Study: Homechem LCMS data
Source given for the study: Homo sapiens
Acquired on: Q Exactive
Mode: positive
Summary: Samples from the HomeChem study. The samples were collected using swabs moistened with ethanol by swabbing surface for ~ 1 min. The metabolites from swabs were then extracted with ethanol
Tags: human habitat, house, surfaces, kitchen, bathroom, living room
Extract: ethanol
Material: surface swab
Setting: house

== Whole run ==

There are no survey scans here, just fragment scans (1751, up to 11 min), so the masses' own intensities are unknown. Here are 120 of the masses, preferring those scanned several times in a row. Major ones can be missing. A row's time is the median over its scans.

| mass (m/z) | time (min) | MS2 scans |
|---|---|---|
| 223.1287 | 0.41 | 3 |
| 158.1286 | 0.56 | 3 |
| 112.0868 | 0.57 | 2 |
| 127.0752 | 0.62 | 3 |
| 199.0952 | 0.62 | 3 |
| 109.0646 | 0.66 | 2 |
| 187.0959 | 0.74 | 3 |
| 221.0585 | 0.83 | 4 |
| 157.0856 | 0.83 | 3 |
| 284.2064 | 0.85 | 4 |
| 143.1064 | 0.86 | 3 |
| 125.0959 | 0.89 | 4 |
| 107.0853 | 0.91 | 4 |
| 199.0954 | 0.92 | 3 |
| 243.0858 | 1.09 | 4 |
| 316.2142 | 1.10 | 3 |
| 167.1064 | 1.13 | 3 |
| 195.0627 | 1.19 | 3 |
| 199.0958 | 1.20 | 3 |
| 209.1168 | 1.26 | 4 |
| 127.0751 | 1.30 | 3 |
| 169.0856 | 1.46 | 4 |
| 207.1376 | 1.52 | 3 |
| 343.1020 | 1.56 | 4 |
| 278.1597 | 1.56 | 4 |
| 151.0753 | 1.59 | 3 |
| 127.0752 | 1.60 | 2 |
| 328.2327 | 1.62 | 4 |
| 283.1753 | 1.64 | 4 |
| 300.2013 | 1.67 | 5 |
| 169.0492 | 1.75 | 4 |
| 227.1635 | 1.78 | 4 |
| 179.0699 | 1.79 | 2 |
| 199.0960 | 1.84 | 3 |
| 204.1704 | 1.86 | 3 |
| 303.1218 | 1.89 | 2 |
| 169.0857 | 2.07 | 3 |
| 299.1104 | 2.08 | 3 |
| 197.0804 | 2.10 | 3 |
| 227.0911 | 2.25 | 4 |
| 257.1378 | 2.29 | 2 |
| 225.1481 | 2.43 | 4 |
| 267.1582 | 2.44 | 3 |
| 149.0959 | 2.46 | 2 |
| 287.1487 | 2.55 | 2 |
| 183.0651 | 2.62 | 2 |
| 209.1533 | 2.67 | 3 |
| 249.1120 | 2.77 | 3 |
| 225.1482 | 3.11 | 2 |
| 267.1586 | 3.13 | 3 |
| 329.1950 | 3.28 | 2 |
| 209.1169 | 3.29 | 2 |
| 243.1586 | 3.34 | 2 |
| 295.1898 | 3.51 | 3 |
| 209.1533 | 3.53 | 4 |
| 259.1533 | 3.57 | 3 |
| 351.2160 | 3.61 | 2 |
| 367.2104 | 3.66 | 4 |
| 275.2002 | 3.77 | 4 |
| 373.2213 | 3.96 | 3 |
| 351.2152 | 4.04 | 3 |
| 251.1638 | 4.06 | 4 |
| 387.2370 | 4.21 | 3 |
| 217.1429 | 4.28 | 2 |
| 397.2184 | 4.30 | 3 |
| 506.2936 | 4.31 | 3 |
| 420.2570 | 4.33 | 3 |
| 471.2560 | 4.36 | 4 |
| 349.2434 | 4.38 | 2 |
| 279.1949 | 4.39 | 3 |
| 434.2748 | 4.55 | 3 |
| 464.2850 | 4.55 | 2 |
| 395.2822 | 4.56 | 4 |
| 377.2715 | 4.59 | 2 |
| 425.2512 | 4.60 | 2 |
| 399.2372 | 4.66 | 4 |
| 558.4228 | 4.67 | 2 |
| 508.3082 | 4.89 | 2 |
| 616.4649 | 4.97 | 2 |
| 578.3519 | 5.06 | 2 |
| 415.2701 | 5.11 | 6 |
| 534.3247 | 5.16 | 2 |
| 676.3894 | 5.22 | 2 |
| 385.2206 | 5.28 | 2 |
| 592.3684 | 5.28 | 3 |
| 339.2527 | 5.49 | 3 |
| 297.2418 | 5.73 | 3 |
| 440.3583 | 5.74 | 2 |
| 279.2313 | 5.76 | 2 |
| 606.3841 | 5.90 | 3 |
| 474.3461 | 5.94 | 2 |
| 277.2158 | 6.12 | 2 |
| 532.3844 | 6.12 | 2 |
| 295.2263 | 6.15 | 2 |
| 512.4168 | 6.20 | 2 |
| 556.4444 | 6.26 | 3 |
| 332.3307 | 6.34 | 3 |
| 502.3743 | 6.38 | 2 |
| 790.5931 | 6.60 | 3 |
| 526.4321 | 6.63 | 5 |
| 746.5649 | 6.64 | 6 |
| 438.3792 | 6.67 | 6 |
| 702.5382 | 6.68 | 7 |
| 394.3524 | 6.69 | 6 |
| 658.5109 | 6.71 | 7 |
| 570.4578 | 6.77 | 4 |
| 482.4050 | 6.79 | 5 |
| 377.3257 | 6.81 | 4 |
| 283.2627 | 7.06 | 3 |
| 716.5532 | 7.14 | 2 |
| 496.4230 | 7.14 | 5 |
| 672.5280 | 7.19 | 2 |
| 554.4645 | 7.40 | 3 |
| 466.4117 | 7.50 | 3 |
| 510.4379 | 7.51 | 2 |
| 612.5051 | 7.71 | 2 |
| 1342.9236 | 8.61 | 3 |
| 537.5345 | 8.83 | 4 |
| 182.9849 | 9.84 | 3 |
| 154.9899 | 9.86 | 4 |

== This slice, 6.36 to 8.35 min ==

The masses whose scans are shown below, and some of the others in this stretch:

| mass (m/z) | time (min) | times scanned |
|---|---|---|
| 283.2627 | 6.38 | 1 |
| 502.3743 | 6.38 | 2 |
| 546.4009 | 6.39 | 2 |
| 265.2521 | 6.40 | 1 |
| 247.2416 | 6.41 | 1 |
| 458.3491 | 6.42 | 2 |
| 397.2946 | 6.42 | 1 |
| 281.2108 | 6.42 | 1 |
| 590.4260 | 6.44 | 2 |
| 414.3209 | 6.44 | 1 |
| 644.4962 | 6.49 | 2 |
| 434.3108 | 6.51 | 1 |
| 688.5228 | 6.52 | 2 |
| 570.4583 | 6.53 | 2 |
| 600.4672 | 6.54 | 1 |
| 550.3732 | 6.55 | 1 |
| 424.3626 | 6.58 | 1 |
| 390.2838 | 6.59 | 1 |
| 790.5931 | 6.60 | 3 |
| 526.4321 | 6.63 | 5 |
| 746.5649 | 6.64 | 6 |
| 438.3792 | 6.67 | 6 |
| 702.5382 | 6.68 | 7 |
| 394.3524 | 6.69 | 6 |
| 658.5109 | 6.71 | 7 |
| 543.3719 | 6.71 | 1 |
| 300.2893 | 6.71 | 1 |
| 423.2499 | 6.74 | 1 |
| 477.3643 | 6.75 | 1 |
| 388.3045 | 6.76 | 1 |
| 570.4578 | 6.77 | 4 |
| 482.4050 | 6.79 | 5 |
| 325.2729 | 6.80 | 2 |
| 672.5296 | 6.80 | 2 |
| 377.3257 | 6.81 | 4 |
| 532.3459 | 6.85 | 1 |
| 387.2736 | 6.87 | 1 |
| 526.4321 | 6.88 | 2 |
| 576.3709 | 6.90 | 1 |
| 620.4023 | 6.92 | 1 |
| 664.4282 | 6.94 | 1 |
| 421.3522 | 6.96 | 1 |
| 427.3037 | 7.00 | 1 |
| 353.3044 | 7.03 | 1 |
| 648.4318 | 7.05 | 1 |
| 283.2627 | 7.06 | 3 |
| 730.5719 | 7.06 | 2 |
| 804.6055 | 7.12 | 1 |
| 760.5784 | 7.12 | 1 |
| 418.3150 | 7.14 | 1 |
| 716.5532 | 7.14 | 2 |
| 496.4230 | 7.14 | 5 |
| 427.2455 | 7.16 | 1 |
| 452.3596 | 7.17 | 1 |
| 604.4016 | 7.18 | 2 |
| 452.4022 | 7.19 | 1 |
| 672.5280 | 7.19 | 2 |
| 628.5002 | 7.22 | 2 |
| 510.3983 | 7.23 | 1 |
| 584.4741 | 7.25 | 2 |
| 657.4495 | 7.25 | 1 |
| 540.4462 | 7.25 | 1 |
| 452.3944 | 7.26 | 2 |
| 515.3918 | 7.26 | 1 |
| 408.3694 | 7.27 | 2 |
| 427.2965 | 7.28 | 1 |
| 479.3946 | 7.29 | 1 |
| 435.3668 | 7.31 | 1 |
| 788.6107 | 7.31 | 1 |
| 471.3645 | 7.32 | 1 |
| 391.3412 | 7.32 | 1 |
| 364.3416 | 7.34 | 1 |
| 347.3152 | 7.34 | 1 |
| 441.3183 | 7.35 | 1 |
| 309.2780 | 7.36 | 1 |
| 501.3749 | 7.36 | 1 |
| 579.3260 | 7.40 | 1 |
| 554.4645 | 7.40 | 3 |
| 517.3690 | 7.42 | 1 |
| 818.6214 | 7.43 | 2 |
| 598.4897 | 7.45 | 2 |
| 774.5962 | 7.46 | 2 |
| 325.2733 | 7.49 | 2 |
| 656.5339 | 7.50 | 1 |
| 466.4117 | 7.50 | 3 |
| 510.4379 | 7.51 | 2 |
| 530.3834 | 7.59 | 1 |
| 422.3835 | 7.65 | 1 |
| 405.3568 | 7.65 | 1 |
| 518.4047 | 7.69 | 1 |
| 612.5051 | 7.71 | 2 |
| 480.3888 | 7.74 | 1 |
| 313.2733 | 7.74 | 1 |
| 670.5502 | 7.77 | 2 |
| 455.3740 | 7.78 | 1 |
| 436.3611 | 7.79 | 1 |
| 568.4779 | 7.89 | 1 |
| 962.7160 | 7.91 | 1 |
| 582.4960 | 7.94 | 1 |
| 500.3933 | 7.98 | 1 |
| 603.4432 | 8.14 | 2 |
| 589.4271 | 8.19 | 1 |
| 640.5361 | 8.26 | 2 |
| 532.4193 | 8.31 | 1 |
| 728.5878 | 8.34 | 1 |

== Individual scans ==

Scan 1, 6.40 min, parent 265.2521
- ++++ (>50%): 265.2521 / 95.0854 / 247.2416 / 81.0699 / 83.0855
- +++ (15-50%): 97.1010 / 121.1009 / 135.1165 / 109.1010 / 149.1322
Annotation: Composition C18H33O+; not identified further. (p = 1.00).
Peak formulas, by exact mass: 81.0699: C6H9+; 83.0855: C6H11+; 95.0854: C7H11+; 97.1010: C7H13+; 109.1010: C8H13+; 121.1009: C9H13+; 135.1165: C10H15+; 149.1322: C11H17+; 247.2416: C18H31+; 265.2521: C18H33O+ (precursor)

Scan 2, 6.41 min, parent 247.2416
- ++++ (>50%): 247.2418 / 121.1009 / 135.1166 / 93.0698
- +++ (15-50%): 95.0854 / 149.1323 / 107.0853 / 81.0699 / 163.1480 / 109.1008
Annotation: Composition C18H31+; not identified further. (p = 1.00).
Peak formulas, by exact mass: 81.0699: C6H9+; 93.0698: C7H9+; 95.0854: C7H11+; 107.0853: C8H11+; 109.1008: C8H13+; 121.1009: C9H13+; 135.1166: C10H15+; 149.1323: C11H17+; 163.1480: C12H19+; 247.2418: C18H31+ (precursor)

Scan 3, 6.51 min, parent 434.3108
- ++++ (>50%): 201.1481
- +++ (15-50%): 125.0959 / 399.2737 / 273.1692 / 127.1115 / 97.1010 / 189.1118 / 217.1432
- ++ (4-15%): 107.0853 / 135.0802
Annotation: Ion C22H44NO7+, likely [M+NH4]+ of C22H40O7; structure open. (p = 1.00).
Chance of each structure for C22H40O7 [M+NH4]+: CCCCCCCC(=O)OCC(CO)OC(=O)CCCCCCCC(=O)OCC (in silico) 0.05; CCCCCCCC(=O)OCC(O)COC(=O)CCCCCCCC(=O)OCC (in silico) 0.05; CCCCCCCC(=O)OC(CO)COC(=O)CCCCCCCC(=O)OCC (in silico) 0.04; something else 0.86
Peak formulas, by exact mass: 97.1010: C7H13+; 107.0853: C8H11+; 127.1115: C8H15O+; 189.1118: C9H17O4+; 201.1481: C11H21O3+; 217.1432: C11H21O4+; 273.1692: C14H25O5+; 399.2737: C22H39O6+

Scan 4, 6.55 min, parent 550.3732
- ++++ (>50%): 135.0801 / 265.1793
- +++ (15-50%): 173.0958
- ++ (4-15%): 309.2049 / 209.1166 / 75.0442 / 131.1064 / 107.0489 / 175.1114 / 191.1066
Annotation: Composition C31H52NO7+; not identified further. (p = 1.00).
Peak formulas, by exact mass: 75.0442: C3H7O2+; 107.0489: C7H7O+; 131.1064: C7H15O2+; 173.0958: C12H13O+; 175.1114: C12H15O+; 191.1066: C12H15O2+; 209.1166: C12H17O3+; 265.1793: C16H25O3+; 309.2049: C18H29O4+

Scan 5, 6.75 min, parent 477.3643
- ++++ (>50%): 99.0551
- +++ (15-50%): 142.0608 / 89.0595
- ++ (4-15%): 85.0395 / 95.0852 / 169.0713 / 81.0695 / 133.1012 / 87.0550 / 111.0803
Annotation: Low-mass fragments fit 142.0608 C5H8N3O2+, 133.1012 C10H13+, 111.0803 C7H11O+, 99.0551 C4H7N2O+, 95.0852 C7H11+, 89.0595 C4H9O2+, 87.0550 C3H7N2O+, 85.0395 C3H5N2O+, 81.0695 C6H9+. Commonly read as 89.0595 (polyethylene glycol unit), though other structures fit. Ranked ion formulas (unconfirmed): C23H49N4O6+ 0.08.

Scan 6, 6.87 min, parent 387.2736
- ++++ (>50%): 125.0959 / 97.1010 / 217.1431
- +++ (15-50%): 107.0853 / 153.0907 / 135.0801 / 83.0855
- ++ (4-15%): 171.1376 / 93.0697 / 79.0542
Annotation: Ion C21H39O6+, likely [M+H]+ of C21H38O6; structure open. (p = 0.99). Class: Fatty Acyls.
Chance of each structure for C21H38O6 [M+H]+: CCOC(=O)CCCCCCCOC(=O)CCCCCCCC(=O)OCC (in silico) 0.15; something else 0.85
Peak formulas, by exact mass: 79.0542: C6H7+; 83.0855: C6H11+; 93.0697: C7H9+; 97.1010: C7H13+; 107.0853: C8H11+; 153.0907: C9H13O2+; 171.1376: C10H19O2+; 217.1431: C11H21O4+

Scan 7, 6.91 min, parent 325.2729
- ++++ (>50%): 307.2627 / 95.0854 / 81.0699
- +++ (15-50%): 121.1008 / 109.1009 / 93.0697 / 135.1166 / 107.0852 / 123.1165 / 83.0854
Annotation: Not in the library, but it fragments like FA 20:2 offset by +15.9949 = +O. (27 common, 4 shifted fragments) Likely C20H36O3, observed as [M+H]+. Probably an extra oxygen (hydroxylated or oxidized form); the site is not known. The formula is firmer than the structure.
Peak formulas, by exact mass: 81.0699: C6H9+; 83.0854: C6H11+; 93.0697: C7H9+; 95.0854: C7H11+; 107.0852: C8H11+; 109.1009: C8H13+; 121.1008: C9H13+; 123.1165: C9H15+; 135.1166: C10H15+; 307.2627: C20H35O2+

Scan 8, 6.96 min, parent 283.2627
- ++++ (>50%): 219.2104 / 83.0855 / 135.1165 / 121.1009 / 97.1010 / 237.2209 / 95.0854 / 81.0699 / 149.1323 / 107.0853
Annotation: Tentative: FA 18:1 (C18H34O2, [M+H]+). Double-bond position and branching are not determined.
Peak formulas, by exact mass: 81.0699: C6H9+; 83.0855: C6H11+; 95.0854: C7H11+; 97.1010: C7H13+; 107.0853: C8H11+; 121.1009: C9H13+; 135.1165: C10H15+; 149.1323: C11H17+; 219.2104: C16H27+

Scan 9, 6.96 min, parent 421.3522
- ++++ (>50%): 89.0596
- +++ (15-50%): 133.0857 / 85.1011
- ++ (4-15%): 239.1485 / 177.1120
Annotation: Level 3: related to the [M+H]+ ion of Laureth-5, CCCCCCCCCCCCOCCOCCOCCOCCOCCO, with +CH2 (+14.0157 Da). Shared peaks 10, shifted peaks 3. Ion C23H49O6+, neutral C23H48O6. Likely change: one more CH2 (methylated form or homolog). The scaffold is a hypothesis.
Peak formulas, by exact mass: 85.1011: C6H13+; 239.1485: C10H23O6+

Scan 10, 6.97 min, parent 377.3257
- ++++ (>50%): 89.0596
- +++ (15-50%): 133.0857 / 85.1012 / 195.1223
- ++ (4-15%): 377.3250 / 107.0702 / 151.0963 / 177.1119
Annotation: Composition C21H45O5+; not identified further. (p = 1.00). Class: Organooxygen compounds.
Peak formulas, by exact mass: 85.1012: C6H13+; 107.0702: C4H11O3+; 151.0963: C6H15O4+; 195.1223: C8H19O5+; 377.3250: C21H45O5+ (precursor)

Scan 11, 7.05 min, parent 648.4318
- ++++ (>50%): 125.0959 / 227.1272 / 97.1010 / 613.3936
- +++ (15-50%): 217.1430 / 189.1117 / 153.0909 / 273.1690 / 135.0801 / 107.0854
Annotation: Ion C33H62NO11+, likely [M+NH4]+ of C33H58O11; structure open. (p = 0.99).
Peak formulas, by exact mass: 97.1010: C7H13+; 107.0854: C8H11+; 153.0909: C9H13O2+; 189.1117: C9H17O4+; 217.1430: C11H21O4+; 227.1272: C12H19O4+; 273.1690: C14H25O5+; 613.3936: C33H57O10+

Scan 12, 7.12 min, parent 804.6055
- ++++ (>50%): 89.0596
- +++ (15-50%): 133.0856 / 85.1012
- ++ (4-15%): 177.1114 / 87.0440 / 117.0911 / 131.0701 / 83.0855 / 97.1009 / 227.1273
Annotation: Ion C40H86NO14+, likely [M+NH4]+ of C40H82O14; structure open. (p = 0.92).
Chance of each structure for C40H82O14 [M+NH4]+: CCCCCCCCCCCCCCOCCOCCOCCOCCOCCOCCOCCOCCOCCOCCOCCOCCOCCO 0.49; something else 0.51
Peak formulas, by exact mass: 83.0855: C6H11+; 85.1012: C6H13+; 87.0440: C4H7O2+; 89.0596: C4H9O2+; 97.1009: C7H13+; 117.0911: C6H13O2+; 131.0701: C6H11O3+; 133.0856: C6H13O3+; 177.1114: C8H17O4+; 227.1273: C12H19O4+

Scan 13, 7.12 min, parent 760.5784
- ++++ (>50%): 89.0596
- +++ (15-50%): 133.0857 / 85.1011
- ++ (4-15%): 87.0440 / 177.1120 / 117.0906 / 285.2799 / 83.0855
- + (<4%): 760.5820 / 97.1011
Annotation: Ion C38H82NO13+, likely [M+NH4]+ of C38H78O13; structure open. (p = 0.97).
Peak formulas, by exact mass: 83.0855: C6H11+; 85.1011: C6H13+; 87.0440: C4H7O2+; 89.0596: C4H9O2+; 117.0906: C6H13O2+; 133.0857: C6H13O3+; 177.1120: C8H17O4+; 760.5820: C38H82NO13+ (precursor)

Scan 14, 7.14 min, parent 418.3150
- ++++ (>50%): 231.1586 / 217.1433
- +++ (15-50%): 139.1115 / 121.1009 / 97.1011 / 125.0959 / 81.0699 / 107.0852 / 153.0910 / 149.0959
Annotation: Ion C22H44NO6+, likely [M+NH4]+ of C22H40O6; structure open. (p = 0.98).
Peak formulas, by exact mass: 81.0699: C6H9+; 97.1011: C7H13+; 107.0852: C8H11+; 121.1009: C9H13+; 139.1115: C9H15O+; 149.0959: C10H13O+; 153.0910: C9H13O2+; 217.1433: C11H21O4+; 231.1586: C12H23O4+

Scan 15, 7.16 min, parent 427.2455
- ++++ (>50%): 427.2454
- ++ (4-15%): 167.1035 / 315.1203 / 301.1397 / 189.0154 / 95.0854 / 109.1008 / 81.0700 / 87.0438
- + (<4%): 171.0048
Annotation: Ion C24H36NaO5+, likely [M+Na]+ of C24H36O5; structure open. (p = 0.93). Class: Benzene and substituted derivatives.
Chance of each structure for C24H36O5 [M+Na]+: CCCCC(CC)COC(=O)c1ccccc1C(=O)OCC(CC)CCC(C)=O (in silico) 0.08; 2-O-octanoyl 1-O-octyl benzene-1,2-dicarboxylate, CCCCCCCCOC(=O)c1ccccc1C(=O)OC(=O)CCCCCCC 0.05; something else 0.87
Peak formulas, by exact mass: 81.0700: C6H9+; 87.0438: C4H7O2+; 95.0854: C7H11+; 109.1008: C8H13+; 167.1035: C8H16NaO2+; 189.0154: C8H6NaO4+; 301.1397: C16H22NaO4+; 315.1203: C16H20NaO5+; 427.2454: C24H36NaO5+ (precursor)

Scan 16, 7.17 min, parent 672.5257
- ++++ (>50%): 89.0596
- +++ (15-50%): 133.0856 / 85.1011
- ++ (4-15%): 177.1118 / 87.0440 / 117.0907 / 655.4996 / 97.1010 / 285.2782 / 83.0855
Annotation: Ion C34H74NO11+, likely [M+NH4]+ of C34H70O11; structure open. (p = 0.98).
Chance of each structure for C34H70O11 [M+NH4]+: CCCCCCCCCCCCCCOCCOCCOCCOCCOCCOCCOCCOCCOCCOCCO 0.50; something else 0.50
Peak formulas, by exact mass: 83.0855: C6H11+; 85.1011: C6H13+; 87.0440: C4H7O2+; 89.0596: C4H9O2+; 97.1010: C7H13+; 117.0907: C6H13O2+; 133.0856: C6H13O3+; 177.1118: C8H17O4+; 285.2782: C18H37O2+; 655.4996: C34H71O11+

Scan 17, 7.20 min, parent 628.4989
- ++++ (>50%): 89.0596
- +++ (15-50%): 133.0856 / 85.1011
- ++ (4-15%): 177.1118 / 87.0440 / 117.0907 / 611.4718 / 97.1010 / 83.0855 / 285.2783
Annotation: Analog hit: Polidocanol | CCCCCCCCCCCCOCCOCCOCCOCCOCCOCCOCCOCCOCCO | [M+NH4]+ | delta +28.0313 | +C2H4. 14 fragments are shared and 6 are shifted. That gives C32H66O10 ([M+NH4]+). Most simply C2H4 more (chain two carbons longer, or two methyls), position undetermined. The formula is firmer than the structure.
Peak formulas, by exact mass: 83.0855: C6H11+; 85.1011: C6H13+; 87.0440: C4H7O2+; 89.0596: C4H9O2+; 97.1010: C7H13+; 117.0907: C6H13O2+; 133.0856: C6H13O3+; 177.1118: C8H17O4+; 285.2783: C18H37O2+; 611.4718: C32H67O10+

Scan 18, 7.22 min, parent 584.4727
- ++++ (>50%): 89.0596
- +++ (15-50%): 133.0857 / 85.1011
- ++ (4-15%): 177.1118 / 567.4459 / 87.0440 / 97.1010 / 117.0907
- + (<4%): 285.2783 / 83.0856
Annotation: [M+NH4]+ of C30H62O9; a weak lead is CCCCCCCCCCCCCCOCCOCCOCCOCCOCCOCCOCCOCCO or something close to it. (p = 0.65).
Peak formulas, by exact mass: 85.1011: C6H13+; 87.0440: C4H7O2+; 89.0596: C4H9O2+; 97.1010: C7H13+; 117.0907: C6H13O2+; 133.0857: C6H13O3+; 177.1118: C8H17O4+; 567.4459: C30H63O9+

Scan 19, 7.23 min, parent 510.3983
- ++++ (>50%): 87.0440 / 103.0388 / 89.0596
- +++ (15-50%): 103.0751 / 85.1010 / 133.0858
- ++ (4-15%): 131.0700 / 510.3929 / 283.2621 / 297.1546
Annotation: Ion C26H56NO8+, likely [M+NH4]+ of C26H52O8; structure open. (p = 0.94).
Chance of each structure for C26H52O8 [M+NH4]+: CCCCCCCCCCCCCCOCCOCCOCCOCCOCCOCC(=O)O 0.13; something else 0.87
Peak formulas, by exact mass: 85.1010: C6H13+; 87.0440: C4H7O2+; 89.0596: C4H9O2+; 103.0388: C4H7O3+; 103.0751: C5H11O2+; 131.0700: C6H11O3+; 133.0858: C6H13O3+; 297.1546: C12H25O8+

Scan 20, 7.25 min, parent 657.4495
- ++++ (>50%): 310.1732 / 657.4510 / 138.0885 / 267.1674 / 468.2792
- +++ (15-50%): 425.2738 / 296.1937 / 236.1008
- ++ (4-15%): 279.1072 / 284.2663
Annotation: No annotation.

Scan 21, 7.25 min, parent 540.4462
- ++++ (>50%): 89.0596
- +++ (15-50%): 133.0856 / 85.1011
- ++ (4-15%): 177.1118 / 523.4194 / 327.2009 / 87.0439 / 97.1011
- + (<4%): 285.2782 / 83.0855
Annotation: [M+NH4]+ of C28H58O8; a weak lead is CCCCCCCCCCCCCCOCCOCCOCCOCCOCCOCCOCCO or something close to it. (p = 0.53).
Peak formulas, by exact mass: 85.1011: C6H13+; 87.0439: C4H7O2+; 97.1011: C7H13+; 327.2009: C14H31O8+; 523.4194: C28H59O8+

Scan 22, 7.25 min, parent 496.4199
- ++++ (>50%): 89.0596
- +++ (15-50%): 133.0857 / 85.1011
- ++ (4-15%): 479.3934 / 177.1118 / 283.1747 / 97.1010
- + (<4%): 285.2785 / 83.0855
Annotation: [M+NH4]+ of C26H54O7; a weak lead is 3,6,9,12,15,18-Hexaoxadotriacontan-1-ol, CCCCCCCCCCCCCCOCCOCCOCCOCCOCCOCCO or something close to it. (p = 0.59).
Peak formulas, by exact mass: 85.1011: C6H13+; 97.1010: C7H13+; 283.1747: C12H27O7+; 479.3934: C26H55O7+

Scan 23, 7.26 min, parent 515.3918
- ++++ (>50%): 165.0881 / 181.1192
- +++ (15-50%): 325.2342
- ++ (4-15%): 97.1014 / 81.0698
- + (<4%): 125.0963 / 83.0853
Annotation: Best ion formula, uncertain: C27H56NaO7+. This ion alone may not settle the call. (p = 0.71).
Peak formulas, by exact mass: 81.0698: C6H9+; 97.1014: C7H13+; 181.1192: C9H18NaO2+; 325.2342: C17H34NaO4+

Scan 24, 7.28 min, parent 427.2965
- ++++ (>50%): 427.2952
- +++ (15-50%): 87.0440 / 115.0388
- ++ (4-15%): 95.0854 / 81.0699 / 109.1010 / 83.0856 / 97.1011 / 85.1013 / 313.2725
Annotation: Low-mass fragments fit 115.0388 C5H7O3+, 109.1010 C8H13+, 97.1011 C7H13+, 95.0854 C7H11+, 87.0440 C4H7O2+, 85.1013 C6H13+, 83.0856 C6H11+, 81.0699 C6H9+. Ranked ion formulas (unconfirmed): C24H44O4P+ 0.27; C26H39N2O3+ 0.12.

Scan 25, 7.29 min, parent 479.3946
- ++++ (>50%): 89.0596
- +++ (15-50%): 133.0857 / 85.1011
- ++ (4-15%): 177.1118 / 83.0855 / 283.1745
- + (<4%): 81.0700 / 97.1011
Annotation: [M+H]+ of C26H54O7; a weak lead is 3,6,9,12,15,18-Hexaoxadotriacontan-1-ol, CCCCCCCCCCCCCCOCCOCCOCCOCCOCCOCCO or something close to it. (p = 0.56).
Peak formulas, by exact mass: 83.0855: C6H11+; 85.1011: C6H13+; 283.1745: C12H27O7+

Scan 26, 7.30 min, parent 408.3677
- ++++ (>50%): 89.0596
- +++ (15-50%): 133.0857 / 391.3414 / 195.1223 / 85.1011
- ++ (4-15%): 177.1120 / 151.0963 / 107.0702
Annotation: [M+NH4]+ of C22H46O5; a weak lead is 2-[2-[2-(2-tetradecoxyethoxy)ethoxy]ethoxy]ethanol, CCCCCCCCCCCCCCOCCOCCOCCOCCO or something close to it. (p = 0.69). Class: Organooxygen compounds.
Peak formulas, by exact mass: 85.1011: C6H13+; 107.0702: C4H11O3+; 151.0963: C6H15O4+; 195.1223: C8H19O5+; 391.3414: C22H47O5+

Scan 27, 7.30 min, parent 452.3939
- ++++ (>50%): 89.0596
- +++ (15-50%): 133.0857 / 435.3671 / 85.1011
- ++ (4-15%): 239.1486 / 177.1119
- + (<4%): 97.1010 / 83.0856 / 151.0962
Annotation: [M+NH4]+ of C24H50O6; a weak lead is CCCCCCCCCCCCCCOCCOCCOCCOCCOCCO or something close to it. (p = 0.54).
Peak formulas, by exact mass: 85.1011: C6H13+; 239.1486: C10H23O6+; 435.3671: C24H51O6+

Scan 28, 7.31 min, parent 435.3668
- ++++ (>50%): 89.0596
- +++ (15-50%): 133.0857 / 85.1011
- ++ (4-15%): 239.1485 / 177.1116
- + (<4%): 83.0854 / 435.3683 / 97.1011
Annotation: Appears at about the same time as scan 27, and together they fit one molecule, C24H50O6, as [M+NH4]+ there and [M+H]+ here. [M+H]+ of C24H50O6; a weak lead is CCCCCCCCCCCCCCOCCOCCOCCOCCOCCO or something close to it. (p = 0.57).
Peak formulas, by exact mass: 85.1011: C6H13+; 239.1485: C10H23O6+; 435.3683: C24H51O6+ (precursor)

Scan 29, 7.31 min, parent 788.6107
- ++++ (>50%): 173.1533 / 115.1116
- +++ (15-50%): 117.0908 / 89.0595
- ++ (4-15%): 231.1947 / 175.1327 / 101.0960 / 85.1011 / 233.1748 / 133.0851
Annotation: [M+NH4]+ of C40H82O13; a weak lead is CCCCCCCCCCCCCCCCOCCOCCOCCOCCOCCOCCOCCOCCOCCOCCOCCOCCO or something close to it. This scan alone may not settle the call. (p = 0.50).
Chance of each structure for C40H82O13 [M+NH4]+: CCCCCCCCCCCCCCCCOCCOCCOCCOCCOCCOCCOCCOCCOCCOCCOCCOCCO 0.31; CCCCCCCCC(CCCCCC)COCCOCCOCCOCCOCCOCCOCCOCCOCCOCCOCCOCCO 0.04; CCCCCCCCCCCCC(CC)COCCOCCOCCOCCOCCOCCOCCOCCOCCOCCOCCOCCO 0.03; something else 0.62
Peak formulas, by exact mass: 85.1011: C6H13+; 89.0595: C4H9O2+; 101.0960: C6H13O+; 115.1116: C7H15O+; 117.0908: C6H13O2+; 133.0851: C6H13O3+; 173.1533: C10H21O2+; 175.1327: C9H19O3+; 231.1947: C13H27O3+; 233.1748: C12H25O4+

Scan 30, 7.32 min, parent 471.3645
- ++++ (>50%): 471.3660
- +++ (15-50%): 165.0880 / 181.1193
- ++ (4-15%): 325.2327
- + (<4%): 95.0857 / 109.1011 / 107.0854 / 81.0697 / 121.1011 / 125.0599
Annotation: Low-mass fragments fit 109.1011 C8H13+, 107.0854 C8H11+, 95.0857 C7H11+, 81.0697 C6H9+. Ranked ion formulas (unconfirmed): C25H52NaO6+ 0.21.

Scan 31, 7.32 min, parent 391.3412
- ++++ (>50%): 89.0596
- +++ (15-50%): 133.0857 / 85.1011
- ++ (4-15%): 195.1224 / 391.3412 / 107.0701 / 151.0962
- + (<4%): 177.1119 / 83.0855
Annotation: Composition C22H47O5+; not identified further. (p = 1.00).
Peak formulas, by exact mass: 85.1011: C6H13+; 107.0701: C4H11O3+; 151.0962: C6H15O4+; 195.1224: C8H19O5+; 391.3412: C22H47O5+ (precursor)

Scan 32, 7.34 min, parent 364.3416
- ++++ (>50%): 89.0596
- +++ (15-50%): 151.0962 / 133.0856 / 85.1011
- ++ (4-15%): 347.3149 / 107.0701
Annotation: [M+NH4]+ of C20H42O4; a weak lead is 2-[2-(2-tetradecoxyethoxy)ethoxy]ethanol, CCCCCCCCCCCCCCOCCOCCOCCO or something close to it. (p = 0.61).
Peak formulas, by exact mass: 85.1011: C6H13+; 107.0701: C4H11O3+; 151.0962: C6H15O4+; 347.3149: C20H43O4+

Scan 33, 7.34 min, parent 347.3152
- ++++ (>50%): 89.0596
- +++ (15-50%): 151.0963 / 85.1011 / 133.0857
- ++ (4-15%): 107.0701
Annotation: Appears at about the same time as scan 32, and the two masses fit one molecule, C20H42O4, as [M+NH4]+ there and [M+H]+ here. So this ion is probably C20H43O4+.
Peak formulas, by exact mass: 85.1011: C6H13+; 107.0701: C4H11O3+; 151.0963: C6H15O4+

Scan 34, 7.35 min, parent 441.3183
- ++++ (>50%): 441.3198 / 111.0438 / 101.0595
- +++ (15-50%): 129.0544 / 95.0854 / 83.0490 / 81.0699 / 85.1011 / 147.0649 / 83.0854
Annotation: Best ion formula, uncertain: C25H45O6+.
Peak formulas, by exact mass: 81.0699: C6H9+; 83.0490: C5H7O+; 83.0854: C6H11+; 85.1011: C6H13+; 95.0854: C7H11+; 101.0595: C5H9O2+; 111.0438: C6H7O2+; 129.0544: C6H9O3+; 147.0649: C6H11O4+; 441.3198: C25H45O6+ (precursor)

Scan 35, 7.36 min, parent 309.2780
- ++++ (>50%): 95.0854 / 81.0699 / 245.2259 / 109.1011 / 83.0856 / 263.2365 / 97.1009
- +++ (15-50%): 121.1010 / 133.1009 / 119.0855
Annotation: Composition C20H37O2+; not identified further. (p = 1.00). Class: Fatty Acyls.
Peak formulas, by exact mass: 81.0699: C6H9+; 83.0856: C6H11+; 95.0854: C7H11+; 97.1009: C7H13+; 109.1011: C8H13+; 119.0855: C9H11+; 121.1010: C9H13+; 133.1009: C10H13+; 245.2259: C18H29+; 263.2365: C18H31O+

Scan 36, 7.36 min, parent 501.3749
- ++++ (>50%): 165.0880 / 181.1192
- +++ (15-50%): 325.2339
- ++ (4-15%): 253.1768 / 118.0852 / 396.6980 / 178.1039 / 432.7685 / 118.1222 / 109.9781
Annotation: Comes out with scan 25, and together they fit one molecule, C26H54O7, as [M+H]+ there and [M+Na]+ here. From this scan alone: Unassigned.

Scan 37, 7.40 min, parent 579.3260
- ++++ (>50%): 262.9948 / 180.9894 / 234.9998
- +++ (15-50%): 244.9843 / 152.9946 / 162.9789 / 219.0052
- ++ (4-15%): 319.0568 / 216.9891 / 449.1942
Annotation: Best ion formula, uncertain: C28H52O10P+. (p = 0.67).
Peak formulas, by exact mass: 152.9946: C3H6O5P+; 162.9789: C4H4O5P+; 180.9894: C4H6O6P+; 216.9891: C7H6O6P+; 219.0052: C7H8O6P+; 234.9998: C7H8O7P+; 244.9843: C8H6O7P+; 262.9948: C8H8O8P+; 449.1942: C20H34O9P+

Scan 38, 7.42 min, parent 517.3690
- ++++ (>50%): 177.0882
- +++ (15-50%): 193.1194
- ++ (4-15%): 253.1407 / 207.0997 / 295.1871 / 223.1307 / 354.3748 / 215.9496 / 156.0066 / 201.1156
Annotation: Best ion formula, uncertain: C24H49N6O6+. (p = 0.70).
Chance of each structure for C24H48N6O6 [M+H]+: CCCCOCN(COC)c1nc(N(COC)COCCCC)nc(N(COC)COCCCC)n1 0.16; something else 0.84
Peak formulas, by exact mass: 177.0882: C7H9N6+; 193.1194: C8H13N6+; 223.1307: C9H15N6O+; 253.1407: C10H17N6O2+; 295.1871: C12H27N2O6+

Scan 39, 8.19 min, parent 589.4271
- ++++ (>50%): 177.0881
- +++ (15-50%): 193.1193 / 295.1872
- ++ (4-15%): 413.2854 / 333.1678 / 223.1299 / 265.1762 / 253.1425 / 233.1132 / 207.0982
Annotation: Not annotated.

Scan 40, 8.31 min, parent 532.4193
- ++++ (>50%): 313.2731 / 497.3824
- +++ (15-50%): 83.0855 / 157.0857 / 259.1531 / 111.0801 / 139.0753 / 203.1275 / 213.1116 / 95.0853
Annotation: Best ion formula, uncertain: C29H58NO7+.
Peak formulas, by exact mass: 83.0855: C6H11+; 95.0853: C7H11+; 111.0801: C7H11O+; 139.0753: C8H11O2+; 157.0857: C8H13O3+; 203.1275: C10H19O4+; 213.1116: C11H17O4+; 259.1531: C13H23O5+; 313.2731: C19H37O3+; 497.3824: C29H53O6+

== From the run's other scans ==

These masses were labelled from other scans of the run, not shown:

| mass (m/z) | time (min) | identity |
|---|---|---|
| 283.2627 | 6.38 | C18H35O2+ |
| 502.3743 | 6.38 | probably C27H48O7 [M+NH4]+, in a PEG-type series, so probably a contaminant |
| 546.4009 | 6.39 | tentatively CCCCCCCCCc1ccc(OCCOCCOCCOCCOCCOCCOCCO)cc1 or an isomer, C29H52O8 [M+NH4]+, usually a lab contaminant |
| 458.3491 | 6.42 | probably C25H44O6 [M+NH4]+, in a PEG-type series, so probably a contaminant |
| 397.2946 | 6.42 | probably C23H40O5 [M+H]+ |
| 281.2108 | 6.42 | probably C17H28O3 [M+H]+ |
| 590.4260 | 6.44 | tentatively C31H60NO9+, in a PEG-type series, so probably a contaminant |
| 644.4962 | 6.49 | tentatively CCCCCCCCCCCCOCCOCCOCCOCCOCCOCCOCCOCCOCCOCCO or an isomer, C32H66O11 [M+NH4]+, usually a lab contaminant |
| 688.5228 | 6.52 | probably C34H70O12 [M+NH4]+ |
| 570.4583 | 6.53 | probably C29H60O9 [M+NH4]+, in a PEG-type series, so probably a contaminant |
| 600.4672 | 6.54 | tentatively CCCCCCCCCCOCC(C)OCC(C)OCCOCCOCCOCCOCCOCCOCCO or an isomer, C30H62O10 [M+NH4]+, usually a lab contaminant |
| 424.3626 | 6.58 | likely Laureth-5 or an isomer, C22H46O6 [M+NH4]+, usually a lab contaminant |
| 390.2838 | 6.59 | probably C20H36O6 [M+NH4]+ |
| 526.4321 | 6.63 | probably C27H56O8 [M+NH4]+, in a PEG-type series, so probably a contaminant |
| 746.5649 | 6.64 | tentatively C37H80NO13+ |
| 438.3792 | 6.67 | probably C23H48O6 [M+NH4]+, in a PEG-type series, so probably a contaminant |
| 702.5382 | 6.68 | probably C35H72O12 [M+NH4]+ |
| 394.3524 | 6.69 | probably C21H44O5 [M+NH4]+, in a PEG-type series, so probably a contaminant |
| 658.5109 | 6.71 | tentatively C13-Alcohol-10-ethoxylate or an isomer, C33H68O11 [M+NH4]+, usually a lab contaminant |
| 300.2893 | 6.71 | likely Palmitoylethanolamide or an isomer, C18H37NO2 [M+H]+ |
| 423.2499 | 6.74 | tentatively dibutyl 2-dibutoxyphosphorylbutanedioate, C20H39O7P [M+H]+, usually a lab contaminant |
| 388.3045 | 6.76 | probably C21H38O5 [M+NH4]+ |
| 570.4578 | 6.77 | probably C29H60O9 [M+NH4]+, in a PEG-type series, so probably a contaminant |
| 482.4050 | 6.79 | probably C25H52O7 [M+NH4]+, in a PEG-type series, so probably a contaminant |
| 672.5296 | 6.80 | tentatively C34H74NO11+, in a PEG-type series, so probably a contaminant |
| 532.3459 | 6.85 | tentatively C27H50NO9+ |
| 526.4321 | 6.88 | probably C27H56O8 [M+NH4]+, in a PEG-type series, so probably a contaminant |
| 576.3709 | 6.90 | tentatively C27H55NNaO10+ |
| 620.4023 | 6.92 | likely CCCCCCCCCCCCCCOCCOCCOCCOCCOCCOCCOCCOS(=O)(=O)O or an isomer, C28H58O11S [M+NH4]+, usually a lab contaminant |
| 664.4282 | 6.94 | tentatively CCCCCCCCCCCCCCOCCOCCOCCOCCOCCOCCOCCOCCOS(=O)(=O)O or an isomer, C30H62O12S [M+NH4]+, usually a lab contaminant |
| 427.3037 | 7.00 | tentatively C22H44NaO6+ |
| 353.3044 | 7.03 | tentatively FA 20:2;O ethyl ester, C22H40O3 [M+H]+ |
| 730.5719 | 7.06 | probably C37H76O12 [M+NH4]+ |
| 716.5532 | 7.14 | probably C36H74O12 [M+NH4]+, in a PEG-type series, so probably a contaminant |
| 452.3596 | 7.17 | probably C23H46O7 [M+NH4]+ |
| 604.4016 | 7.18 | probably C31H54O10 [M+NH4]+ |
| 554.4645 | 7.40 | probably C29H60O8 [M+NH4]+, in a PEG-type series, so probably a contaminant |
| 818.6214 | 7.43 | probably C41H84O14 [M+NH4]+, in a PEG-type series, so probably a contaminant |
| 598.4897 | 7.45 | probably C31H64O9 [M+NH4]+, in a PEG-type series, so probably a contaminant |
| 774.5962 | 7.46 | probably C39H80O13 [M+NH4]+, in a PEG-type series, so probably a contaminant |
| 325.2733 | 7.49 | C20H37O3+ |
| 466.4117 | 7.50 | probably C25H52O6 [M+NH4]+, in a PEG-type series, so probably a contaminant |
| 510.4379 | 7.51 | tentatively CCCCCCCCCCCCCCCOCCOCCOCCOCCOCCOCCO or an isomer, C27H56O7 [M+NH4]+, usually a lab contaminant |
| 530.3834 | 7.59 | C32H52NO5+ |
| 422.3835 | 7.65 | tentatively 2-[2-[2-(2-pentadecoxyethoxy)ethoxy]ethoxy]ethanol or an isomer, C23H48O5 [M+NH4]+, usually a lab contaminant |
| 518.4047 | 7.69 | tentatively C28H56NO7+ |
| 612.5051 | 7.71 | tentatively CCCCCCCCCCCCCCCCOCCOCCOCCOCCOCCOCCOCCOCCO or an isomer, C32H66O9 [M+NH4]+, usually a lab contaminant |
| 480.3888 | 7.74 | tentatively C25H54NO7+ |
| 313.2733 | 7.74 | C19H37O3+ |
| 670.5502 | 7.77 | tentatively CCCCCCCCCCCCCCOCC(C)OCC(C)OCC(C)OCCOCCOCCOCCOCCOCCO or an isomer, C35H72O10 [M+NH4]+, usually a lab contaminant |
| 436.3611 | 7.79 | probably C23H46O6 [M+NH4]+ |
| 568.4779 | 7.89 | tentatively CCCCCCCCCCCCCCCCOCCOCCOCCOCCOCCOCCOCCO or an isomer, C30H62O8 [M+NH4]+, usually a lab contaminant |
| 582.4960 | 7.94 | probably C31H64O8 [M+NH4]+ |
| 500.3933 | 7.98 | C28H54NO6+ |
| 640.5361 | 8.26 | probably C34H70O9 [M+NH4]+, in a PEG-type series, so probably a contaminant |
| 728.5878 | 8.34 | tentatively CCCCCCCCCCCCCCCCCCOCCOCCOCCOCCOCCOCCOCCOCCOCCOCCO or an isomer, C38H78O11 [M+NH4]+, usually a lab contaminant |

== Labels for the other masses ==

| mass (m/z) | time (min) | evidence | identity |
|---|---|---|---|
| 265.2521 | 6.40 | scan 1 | C18H33O+ |
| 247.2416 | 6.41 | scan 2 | C18H31+ |
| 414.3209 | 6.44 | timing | probably [M+NH4]+ of the molecule that gives 397.2946 (C23H40O5) |
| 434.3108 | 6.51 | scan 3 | probably C22H40O7 [M+NH4]+ |
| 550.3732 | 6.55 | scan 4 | C31H52NO7+ |
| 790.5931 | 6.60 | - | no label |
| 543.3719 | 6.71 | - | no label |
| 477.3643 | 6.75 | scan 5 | no label |
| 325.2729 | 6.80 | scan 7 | probably C20H36O3 [M+H]+ |
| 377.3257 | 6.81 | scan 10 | C21H45O5+ |
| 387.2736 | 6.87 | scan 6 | probably C21H38O6 [M+H]+ |
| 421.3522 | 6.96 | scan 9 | probably C23H48O6 [M+H]+ |
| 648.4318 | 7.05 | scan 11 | probably C33H58O11 [M+NH4]+ |
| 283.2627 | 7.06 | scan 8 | tentatively FA 18:1 or an isomer, C18H34O2 [M+H]+ |
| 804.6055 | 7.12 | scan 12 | probably C40H82O14 [M+NH4]+, in a PEG-type series, so probably a contaminant |
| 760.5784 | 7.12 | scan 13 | probably C38H78O13 [M+NH4]+, in a PEG-type series, so probably a contaminant |
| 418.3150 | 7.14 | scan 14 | probably C22H40O6 [M+NH4]+ |
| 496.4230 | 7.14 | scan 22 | tentatively 3,6,9,12,15,18-Hexaoxadotriacontan-1-ol or an isomer, C26H54O7 [M+NH4]+, usually a lab contaminant |
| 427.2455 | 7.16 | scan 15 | probably C24H36O5 [M+Na]+ |
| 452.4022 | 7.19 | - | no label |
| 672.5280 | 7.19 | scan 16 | probably C34H70O11 [M+NH4]+, in a PEG-type series, so probably a contaminant |
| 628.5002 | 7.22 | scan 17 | probably C32H66O10 [M+NH4]+, in a PEG-type series, so probably a contaminant |
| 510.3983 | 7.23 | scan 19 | probably C26H52O8 [M+NH4]+ |
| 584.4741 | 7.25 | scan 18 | tentatively CCCCCCCCCCCCCCOCCOCCOCCOCCOCCOCCOCCOCCO or an isomer, C30H62O9 [M+NH4]+, usually a lab contaminant |
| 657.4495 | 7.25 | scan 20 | no label |
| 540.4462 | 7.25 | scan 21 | tentatively CCCCCCCCCCCCCCOCCOCCOCCOCCOCCOCCOCCO or an isomer, C28H58O8 [M+NH4]+, usually a lab contaminant |
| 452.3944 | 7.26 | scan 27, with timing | probably [M+NH4]+ of the molecule that gives 435.3668 (tentatively CCCCCCCCCCCCCCOCCOCCOCCOCCOCCO or an isomer), usually a lab contaminant |
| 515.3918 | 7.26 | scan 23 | tentatively C27H56NaO7+ |
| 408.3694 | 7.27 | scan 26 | tentatively 2-[2-[2-(2-tetradecoxyethoxy)ethoxy]ethoxy]ethanol or an isomer, C22H46O5 [M+NH4]+, usually a lab contaminant |
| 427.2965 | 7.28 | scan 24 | no label |
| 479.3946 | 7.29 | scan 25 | tentatively 3,6,9,12,15,18-Hexaoxadotriacontan-1-ol or an isomer, C26H54O7 [M+H]+, usually a lab contaminant |
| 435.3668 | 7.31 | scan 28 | tentatively CCCCCCCCCCCCCCOCCOCCOCCOCCOCCO or an isomer, C24H50O6 [M+H]+, usually a lab contaminant |
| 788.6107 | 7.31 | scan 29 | tentatively CCCCCCCCCCCCCCCCOCCOCCOCCOCCOCCOCCOCCOCCOCCOCCOCCOCCO or an isomer, C40H82O13 [M+NH4]+, usually a lab contaminant |
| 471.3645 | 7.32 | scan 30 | no label |
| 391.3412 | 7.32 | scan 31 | C22H47O5+ |
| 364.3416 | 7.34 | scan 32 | tentatively 2-[2-(2-tetradecoxyethoxy)ethoxy]ethanol or an isomer, C20H42O4 [M+NH4]+, usually a lab contaminant |
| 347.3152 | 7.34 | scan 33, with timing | probably [M+H]+ of the molecule that gives 364.3416 (tentatively 2-[2-(2-tetradecoxyethoxy)ethoxy]ethanol or an isomer), usually a lab contaminant |
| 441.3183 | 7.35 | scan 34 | tentatively C25H45O6+ |
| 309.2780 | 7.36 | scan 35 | C20H37O2+ |
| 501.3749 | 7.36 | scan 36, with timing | probably [M+Na]+ of the molecule that gives 479.3946 (tentatively 3,6,9,12,15,18-Hexaoxadotriacontan-1-ol or an isomer), usually a lab contaminant |
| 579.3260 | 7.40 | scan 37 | tentatively C28H52O10P+ |
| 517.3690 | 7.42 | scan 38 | tentatively C24H49N6O6+ |
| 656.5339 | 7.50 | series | probably an ethoxylated polymer, one of a series with steps of C2H4O |
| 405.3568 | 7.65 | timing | probably [M+H]+ of the molecule that gives 422.3835 (C23H48O5), usually a lab contaminant |
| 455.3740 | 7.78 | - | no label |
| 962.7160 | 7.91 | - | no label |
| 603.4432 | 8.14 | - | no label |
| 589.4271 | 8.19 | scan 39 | no label |
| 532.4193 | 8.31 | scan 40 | tentatively C29H58NO7+ |

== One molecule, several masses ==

- At 6.42 min, 2 masses probably come from one molecule, C23H40O5: 397.2946 [M+H]+ and 414.3209 [M+NH4]+.
- At 7.29 min, 2 masses probably come from one molecule, tentatively 3,6,9,12,15,18-Hexaoxadotriacontan-1-ol or an isomer (C26H54O7), usually a lab contaminant: 479.3946 [M+H]+ and 501.3749 [M+Na]+.
- At 7.31 min, 2 masses probably come from one molecule, tentatively CCCCCCCCCCCCCCOCCOCCOCCOCCOCCO or an isomer (C24H50O6), usually a lab contaminant: 435.3668 [M+H]+ and 452.3944 [M+NH4]+.
- At 7.34 min, 2 masses probably come from one molecule, tentatively 2-[2-(2-tetradecoxyethoxy)ethoxy]ethanol or an isomer (C20H42O4), usually a lab contaminant: 364.3416 [M+NH4]+ and 347.3152 [M+H]+.
- At 7.65 min, 2 masses probably come from one molecule, tentatively 2-[2-[2-(2-pentadecoxyethoxy)ethoxy]ethoxy]ethanol or an isomer (C23H48O5), usually a lab contaminant: 422.3835 [M+NH4]+ and 405.3568 [M+H]+.